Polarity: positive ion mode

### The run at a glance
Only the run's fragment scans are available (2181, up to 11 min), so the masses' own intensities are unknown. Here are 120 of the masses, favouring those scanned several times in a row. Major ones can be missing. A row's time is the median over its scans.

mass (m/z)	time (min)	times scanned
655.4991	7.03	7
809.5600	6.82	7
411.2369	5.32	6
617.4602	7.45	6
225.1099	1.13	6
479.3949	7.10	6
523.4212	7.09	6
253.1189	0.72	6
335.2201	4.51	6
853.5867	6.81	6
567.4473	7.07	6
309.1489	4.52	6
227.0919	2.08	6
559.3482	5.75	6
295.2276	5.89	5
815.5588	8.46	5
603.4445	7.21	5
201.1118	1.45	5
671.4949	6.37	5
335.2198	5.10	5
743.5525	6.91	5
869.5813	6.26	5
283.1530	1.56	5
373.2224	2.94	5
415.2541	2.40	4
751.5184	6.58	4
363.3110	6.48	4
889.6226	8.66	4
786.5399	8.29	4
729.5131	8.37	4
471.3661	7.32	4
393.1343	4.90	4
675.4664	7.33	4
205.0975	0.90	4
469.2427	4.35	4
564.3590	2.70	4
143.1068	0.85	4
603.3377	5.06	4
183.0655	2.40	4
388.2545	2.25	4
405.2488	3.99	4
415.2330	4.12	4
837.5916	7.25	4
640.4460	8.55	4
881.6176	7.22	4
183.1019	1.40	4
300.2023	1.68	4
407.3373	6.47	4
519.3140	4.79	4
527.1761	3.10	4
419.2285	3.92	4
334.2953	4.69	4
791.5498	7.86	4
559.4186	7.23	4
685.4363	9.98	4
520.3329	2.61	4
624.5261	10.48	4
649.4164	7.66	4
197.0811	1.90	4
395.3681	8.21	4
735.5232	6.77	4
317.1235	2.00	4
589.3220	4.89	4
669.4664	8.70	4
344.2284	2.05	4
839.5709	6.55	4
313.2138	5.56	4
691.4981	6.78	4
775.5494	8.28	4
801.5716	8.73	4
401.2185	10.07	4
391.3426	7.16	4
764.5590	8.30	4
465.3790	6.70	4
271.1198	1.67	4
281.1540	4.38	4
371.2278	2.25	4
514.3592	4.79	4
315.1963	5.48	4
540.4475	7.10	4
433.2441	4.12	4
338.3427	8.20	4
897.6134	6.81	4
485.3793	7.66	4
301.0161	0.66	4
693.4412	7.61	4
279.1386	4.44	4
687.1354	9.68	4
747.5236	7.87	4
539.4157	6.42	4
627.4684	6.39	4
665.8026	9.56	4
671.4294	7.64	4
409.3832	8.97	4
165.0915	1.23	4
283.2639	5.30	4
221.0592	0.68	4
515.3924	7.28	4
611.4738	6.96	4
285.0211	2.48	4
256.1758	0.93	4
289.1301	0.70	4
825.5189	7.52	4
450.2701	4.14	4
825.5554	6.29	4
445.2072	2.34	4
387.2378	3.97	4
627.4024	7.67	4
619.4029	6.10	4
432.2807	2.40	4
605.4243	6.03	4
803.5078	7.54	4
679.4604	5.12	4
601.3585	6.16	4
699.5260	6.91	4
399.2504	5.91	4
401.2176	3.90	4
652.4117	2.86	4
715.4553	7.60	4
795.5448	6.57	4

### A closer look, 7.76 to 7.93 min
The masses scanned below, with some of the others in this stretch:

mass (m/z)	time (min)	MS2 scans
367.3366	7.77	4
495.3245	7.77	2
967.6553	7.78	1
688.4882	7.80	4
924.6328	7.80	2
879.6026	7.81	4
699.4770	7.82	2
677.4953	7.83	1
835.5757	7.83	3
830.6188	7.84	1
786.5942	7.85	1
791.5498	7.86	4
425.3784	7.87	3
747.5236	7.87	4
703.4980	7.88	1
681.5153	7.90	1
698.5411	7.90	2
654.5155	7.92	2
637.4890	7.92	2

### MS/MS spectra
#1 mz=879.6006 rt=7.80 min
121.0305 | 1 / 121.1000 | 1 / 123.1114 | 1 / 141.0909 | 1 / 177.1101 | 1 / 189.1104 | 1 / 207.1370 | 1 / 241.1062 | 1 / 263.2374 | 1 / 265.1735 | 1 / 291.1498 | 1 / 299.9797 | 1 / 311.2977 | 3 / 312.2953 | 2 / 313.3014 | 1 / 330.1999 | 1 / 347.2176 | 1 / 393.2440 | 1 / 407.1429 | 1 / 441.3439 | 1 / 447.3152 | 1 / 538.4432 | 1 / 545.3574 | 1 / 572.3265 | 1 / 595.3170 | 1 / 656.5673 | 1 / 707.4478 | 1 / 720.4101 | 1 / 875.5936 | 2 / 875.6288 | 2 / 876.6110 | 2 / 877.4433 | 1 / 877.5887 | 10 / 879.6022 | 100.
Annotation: Ion formula probably C44H88NaO15+. Another ion of the same compound would help confirm this.

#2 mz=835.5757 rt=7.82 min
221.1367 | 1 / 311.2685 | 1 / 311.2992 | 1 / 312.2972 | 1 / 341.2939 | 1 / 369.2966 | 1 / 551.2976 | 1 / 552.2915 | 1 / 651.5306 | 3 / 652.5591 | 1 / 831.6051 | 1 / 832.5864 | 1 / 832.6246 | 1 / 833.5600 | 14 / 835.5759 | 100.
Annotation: Ion formula probably C42H84NaO14+. Another ion of the same compound would help confirm this.

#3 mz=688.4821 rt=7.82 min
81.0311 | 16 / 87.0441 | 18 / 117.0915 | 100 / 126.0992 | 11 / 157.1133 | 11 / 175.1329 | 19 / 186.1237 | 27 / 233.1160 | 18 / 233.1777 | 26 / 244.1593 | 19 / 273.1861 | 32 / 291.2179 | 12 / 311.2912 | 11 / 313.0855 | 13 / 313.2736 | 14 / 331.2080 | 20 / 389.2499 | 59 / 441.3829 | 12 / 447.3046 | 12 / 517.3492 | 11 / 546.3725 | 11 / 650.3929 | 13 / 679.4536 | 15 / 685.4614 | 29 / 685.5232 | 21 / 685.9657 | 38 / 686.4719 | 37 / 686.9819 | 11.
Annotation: Fragments with one fitting formula: 117.0915 C6H13O2+, 87.0441 C4H7O2+. Formula: undetermined. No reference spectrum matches.

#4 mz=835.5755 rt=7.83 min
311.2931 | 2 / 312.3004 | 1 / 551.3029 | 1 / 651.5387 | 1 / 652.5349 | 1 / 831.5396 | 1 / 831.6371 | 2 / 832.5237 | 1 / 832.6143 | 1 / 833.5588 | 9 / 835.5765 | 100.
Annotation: Ion formula probably C42H84NaO14+. Another ion of the same compound would help confirm this.

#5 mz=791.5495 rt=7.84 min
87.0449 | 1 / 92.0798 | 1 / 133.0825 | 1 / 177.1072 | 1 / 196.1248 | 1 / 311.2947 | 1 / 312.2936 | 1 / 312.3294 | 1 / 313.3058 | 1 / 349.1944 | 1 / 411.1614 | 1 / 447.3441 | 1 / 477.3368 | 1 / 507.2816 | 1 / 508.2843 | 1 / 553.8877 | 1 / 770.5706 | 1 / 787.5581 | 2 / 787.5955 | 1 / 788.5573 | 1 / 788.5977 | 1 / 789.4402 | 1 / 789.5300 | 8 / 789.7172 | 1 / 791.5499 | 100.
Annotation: Ion formula C40H80NaO13+; adduct and structure open. Another ion of the same compound would help confirm this.

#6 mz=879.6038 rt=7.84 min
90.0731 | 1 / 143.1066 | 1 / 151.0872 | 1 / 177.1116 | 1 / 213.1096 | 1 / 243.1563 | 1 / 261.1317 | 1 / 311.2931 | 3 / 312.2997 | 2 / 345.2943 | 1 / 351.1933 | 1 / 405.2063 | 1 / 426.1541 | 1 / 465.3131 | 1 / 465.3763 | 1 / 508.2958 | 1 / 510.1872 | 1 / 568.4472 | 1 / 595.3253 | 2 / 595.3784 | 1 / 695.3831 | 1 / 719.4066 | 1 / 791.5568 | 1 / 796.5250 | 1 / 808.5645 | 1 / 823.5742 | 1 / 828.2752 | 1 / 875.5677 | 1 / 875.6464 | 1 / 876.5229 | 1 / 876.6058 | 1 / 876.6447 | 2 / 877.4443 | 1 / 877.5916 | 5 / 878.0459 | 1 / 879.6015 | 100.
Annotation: Ion formula probably C44H88NaO15+. Another ion of the same compound would help confirm this.

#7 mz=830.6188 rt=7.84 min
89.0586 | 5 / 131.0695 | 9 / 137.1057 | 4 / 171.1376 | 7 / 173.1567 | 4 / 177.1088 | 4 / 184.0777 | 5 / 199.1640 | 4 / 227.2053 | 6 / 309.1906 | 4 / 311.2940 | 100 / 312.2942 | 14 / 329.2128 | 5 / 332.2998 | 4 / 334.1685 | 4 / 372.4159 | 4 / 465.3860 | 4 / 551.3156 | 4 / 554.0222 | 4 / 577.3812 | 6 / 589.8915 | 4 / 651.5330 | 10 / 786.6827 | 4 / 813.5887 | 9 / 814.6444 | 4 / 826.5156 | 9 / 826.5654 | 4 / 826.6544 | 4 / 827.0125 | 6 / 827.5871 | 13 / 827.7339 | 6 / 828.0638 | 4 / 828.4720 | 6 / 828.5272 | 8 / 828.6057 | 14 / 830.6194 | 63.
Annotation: [M+NH4]+ of C42H84O14; a weak lead is CCCCCCCCCCCCCCCCCC(=O)OCCOCCOCCOCCOCCOCCOCCOCCOCCOCCOCCOCCO or something close to it. This scan alone may not settle the call.
Fragment ions:
- m/z 830.6194 C42H88NO14+ precursor
- m/z 311.2940 C20H39O2+
- m/z 309.1906 C14H29O7+
- m/z 171.1376 C10H19O2+
- m/z 131.0695 C6H11O3+

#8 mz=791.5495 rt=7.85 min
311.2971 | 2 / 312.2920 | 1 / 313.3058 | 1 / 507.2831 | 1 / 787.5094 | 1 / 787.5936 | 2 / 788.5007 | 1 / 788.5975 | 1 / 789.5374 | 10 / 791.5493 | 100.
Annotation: Ion formula C40H80NaO13+; adduct and structure open. Another ion of the same compound would help confirm this.

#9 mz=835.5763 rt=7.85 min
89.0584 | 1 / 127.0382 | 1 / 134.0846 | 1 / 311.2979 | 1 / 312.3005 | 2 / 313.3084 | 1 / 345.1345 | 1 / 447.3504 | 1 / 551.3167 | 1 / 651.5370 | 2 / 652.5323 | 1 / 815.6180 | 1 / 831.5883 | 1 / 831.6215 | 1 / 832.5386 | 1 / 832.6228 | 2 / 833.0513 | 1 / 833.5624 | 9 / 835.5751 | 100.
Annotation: Appears at about the same time as scan 7, and together they fit one molecule, C42H84O14, as [M+NH4]+ there and [M+Na]+ here. So this ion is probably C42H84NaO14+.

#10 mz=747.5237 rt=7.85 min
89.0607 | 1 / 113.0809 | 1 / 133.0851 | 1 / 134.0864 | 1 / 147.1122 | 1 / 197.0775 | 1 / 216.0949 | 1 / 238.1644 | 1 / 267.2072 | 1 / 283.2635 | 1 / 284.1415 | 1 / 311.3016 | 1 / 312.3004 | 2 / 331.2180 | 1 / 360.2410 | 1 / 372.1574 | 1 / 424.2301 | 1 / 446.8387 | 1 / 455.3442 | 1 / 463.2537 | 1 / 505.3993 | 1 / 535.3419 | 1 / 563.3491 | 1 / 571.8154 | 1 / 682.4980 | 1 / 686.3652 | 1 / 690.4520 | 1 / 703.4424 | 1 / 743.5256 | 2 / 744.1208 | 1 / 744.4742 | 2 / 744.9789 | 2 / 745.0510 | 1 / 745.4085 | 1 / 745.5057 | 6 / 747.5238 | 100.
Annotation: Ion formula probably C38H76NaO12+. This scan alone may not settle the call.

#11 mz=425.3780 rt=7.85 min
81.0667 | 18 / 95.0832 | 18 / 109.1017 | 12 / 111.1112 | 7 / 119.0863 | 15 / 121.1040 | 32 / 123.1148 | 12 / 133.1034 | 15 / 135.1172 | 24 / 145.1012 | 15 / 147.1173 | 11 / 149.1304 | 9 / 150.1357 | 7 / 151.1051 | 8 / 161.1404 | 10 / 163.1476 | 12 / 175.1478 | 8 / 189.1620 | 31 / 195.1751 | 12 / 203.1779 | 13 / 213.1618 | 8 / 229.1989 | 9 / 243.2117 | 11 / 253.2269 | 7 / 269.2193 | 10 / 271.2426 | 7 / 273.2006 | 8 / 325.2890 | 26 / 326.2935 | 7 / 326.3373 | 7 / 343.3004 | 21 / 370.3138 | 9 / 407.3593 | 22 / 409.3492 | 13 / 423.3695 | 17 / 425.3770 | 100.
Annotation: Ion formula C30H49O+; adduct and structure open.

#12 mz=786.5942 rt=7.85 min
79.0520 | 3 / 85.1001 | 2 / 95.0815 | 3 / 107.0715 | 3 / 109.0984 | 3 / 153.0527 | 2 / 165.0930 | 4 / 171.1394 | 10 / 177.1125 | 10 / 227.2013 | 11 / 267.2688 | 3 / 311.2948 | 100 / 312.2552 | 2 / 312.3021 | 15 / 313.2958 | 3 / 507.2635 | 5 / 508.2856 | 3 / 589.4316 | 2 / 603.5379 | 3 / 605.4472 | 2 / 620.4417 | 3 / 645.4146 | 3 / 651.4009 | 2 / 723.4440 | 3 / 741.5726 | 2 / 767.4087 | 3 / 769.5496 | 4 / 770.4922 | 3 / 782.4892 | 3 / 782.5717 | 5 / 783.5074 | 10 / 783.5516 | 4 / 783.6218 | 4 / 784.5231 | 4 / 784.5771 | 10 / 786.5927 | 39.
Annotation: Ion formula probably C40H84NO13+.
Fragment ions:
- m/z 786.5927 C40H84NO13+ precursor
- m/z 311.2948 C20H39O2+
- m/z 227.2013 C14H27O2+
- m/z 177.1125 C8H17O4+

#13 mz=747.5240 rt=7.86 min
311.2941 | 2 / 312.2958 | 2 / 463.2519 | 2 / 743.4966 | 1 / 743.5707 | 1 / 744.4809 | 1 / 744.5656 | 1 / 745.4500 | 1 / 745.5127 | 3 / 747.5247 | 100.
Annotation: Ion formula probably C38H76NaO12+. This scan alone may not settle the call.

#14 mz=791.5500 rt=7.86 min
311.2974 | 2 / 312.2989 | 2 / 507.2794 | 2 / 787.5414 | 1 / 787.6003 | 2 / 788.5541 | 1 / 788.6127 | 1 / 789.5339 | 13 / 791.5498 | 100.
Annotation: Ion formula C40H80NaO13+; adduct and structure open. Another ion of the same compound would help confirm this.

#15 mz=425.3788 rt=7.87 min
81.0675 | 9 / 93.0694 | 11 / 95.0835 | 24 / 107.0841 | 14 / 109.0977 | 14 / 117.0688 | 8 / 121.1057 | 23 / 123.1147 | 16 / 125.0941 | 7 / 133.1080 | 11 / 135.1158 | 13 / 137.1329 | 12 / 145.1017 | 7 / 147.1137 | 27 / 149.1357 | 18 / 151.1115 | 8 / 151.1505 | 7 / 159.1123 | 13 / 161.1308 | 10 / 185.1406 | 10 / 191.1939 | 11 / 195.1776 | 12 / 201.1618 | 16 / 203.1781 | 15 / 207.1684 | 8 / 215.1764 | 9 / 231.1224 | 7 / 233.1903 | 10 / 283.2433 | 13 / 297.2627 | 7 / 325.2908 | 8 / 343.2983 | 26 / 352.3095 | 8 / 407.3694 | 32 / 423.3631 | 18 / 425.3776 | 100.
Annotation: Ion formula C30H49O+; adduct and structure open.

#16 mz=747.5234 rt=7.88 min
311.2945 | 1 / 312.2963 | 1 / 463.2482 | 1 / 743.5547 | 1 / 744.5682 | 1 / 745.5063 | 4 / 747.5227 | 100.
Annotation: Ion formula probably C38H76NaO12+. This scan alone may not settle the call.

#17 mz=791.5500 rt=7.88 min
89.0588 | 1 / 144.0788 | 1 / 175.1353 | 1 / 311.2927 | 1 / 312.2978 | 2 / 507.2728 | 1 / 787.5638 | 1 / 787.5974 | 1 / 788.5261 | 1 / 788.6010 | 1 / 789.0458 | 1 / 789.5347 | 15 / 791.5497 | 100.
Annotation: Ion formula C40H80NaO13+; adduct and structure open. Another ion of the same compound would help confirm this.

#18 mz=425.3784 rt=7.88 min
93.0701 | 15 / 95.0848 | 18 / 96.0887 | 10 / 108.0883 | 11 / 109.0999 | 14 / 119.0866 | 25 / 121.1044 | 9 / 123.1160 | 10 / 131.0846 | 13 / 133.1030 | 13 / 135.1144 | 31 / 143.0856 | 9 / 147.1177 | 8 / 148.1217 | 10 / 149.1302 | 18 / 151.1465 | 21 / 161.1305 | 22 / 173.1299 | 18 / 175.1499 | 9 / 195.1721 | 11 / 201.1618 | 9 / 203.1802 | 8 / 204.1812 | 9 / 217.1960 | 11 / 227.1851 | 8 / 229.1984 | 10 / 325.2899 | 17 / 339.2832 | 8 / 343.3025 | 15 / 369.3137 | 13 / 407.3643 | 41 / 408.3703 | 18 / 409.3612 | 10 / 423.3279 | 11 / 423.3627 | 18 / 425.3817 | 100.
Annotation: Mass differences fit C4H8 to 369.3137. Fragments with one fitting formula: 143.0856 C11H11+, 95.0848 C7H11+, 93.0701 C7H9+. Formula: undetermined. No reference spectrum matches.

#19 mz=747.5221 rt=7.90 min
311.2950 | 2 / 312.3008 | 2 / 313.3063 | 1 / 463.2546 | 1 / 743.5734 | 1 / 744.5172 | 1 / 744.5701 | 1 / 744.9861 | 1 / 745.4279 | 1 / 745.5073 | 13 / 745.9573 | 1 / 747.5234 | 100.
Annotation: Ion formula probably C38H76NaO12+. This scan alone may not settle the call.

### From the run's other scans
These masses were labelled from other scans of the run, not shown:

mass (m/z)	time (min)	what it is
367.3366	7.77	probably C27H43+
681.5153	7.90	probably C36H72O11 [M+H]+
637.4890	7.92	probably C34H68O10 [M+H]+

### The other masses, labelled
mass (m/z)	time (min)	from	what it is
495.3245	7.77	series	likely an ethoxylated polymer, one of a series 44.026 Da apart in neutral mass
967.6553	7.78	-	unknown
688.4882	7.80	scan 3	unknown
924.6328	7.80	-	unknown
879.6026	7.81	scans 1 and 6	tentatively C44H88NaO15+
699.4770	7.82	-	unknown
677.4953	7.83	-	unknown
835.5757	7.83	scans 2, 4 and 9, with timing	probably [M+Na]+ of the molecule that gives 830.6188 (C42H84O14), usually a lab contaminant
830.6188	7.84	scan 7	tentatively CCCCCCCCCCCCCCCCCC(=O)OCCOCCOCCOCCOCCOCCOCCOCCOCCOCCOCCOCCO or an isomer, C42H84O14 [M+NH4]+, usually a lab contaminant
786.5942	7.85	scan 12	tentatively C40H84NO13+
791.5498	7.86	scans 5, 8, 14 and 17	probably C40H80NaO13+
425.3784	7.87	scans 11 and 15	probably C30H49O+
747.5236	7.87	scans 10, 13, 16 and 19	tentatively C38H76NaO12+
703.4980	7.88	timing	probably [M+Na]+ of the molecule that gives 681.5153 (C36H72O11)
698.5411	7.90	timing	probably [M+NH4]+ of the molecule that gives 681.5153 (C36H72O11)
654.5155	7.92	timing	probably [M+NH4]+ of the molecule that gives 637.4890 (C34H68O10)

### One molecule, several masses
- At 7.84 min, 2 masses probably come from one molecule, tentatively CCCCCCCCCCCCCCCCCC(=O)OCCOCCOCCOCCOCCOCCOCCOCCOCCOCCOCCOCCO or an isomer (C42H84O14), usually a lab contaminant: 830.6188 [M+NH4]+ and 835.5757 [M+Na]+.
- At 7.90 min, 3 masses probably come from one molecule, C36H72O11: 681.5153 [M+H]+, 703.4980 [M+Na]+ and 698.5411 [M+NH4]+.
- At 7.92 min, 2 masses probably come from one molecule, C34H68O10: 637.4890 [M+H]+ and 654.5155 [M+NH4]+.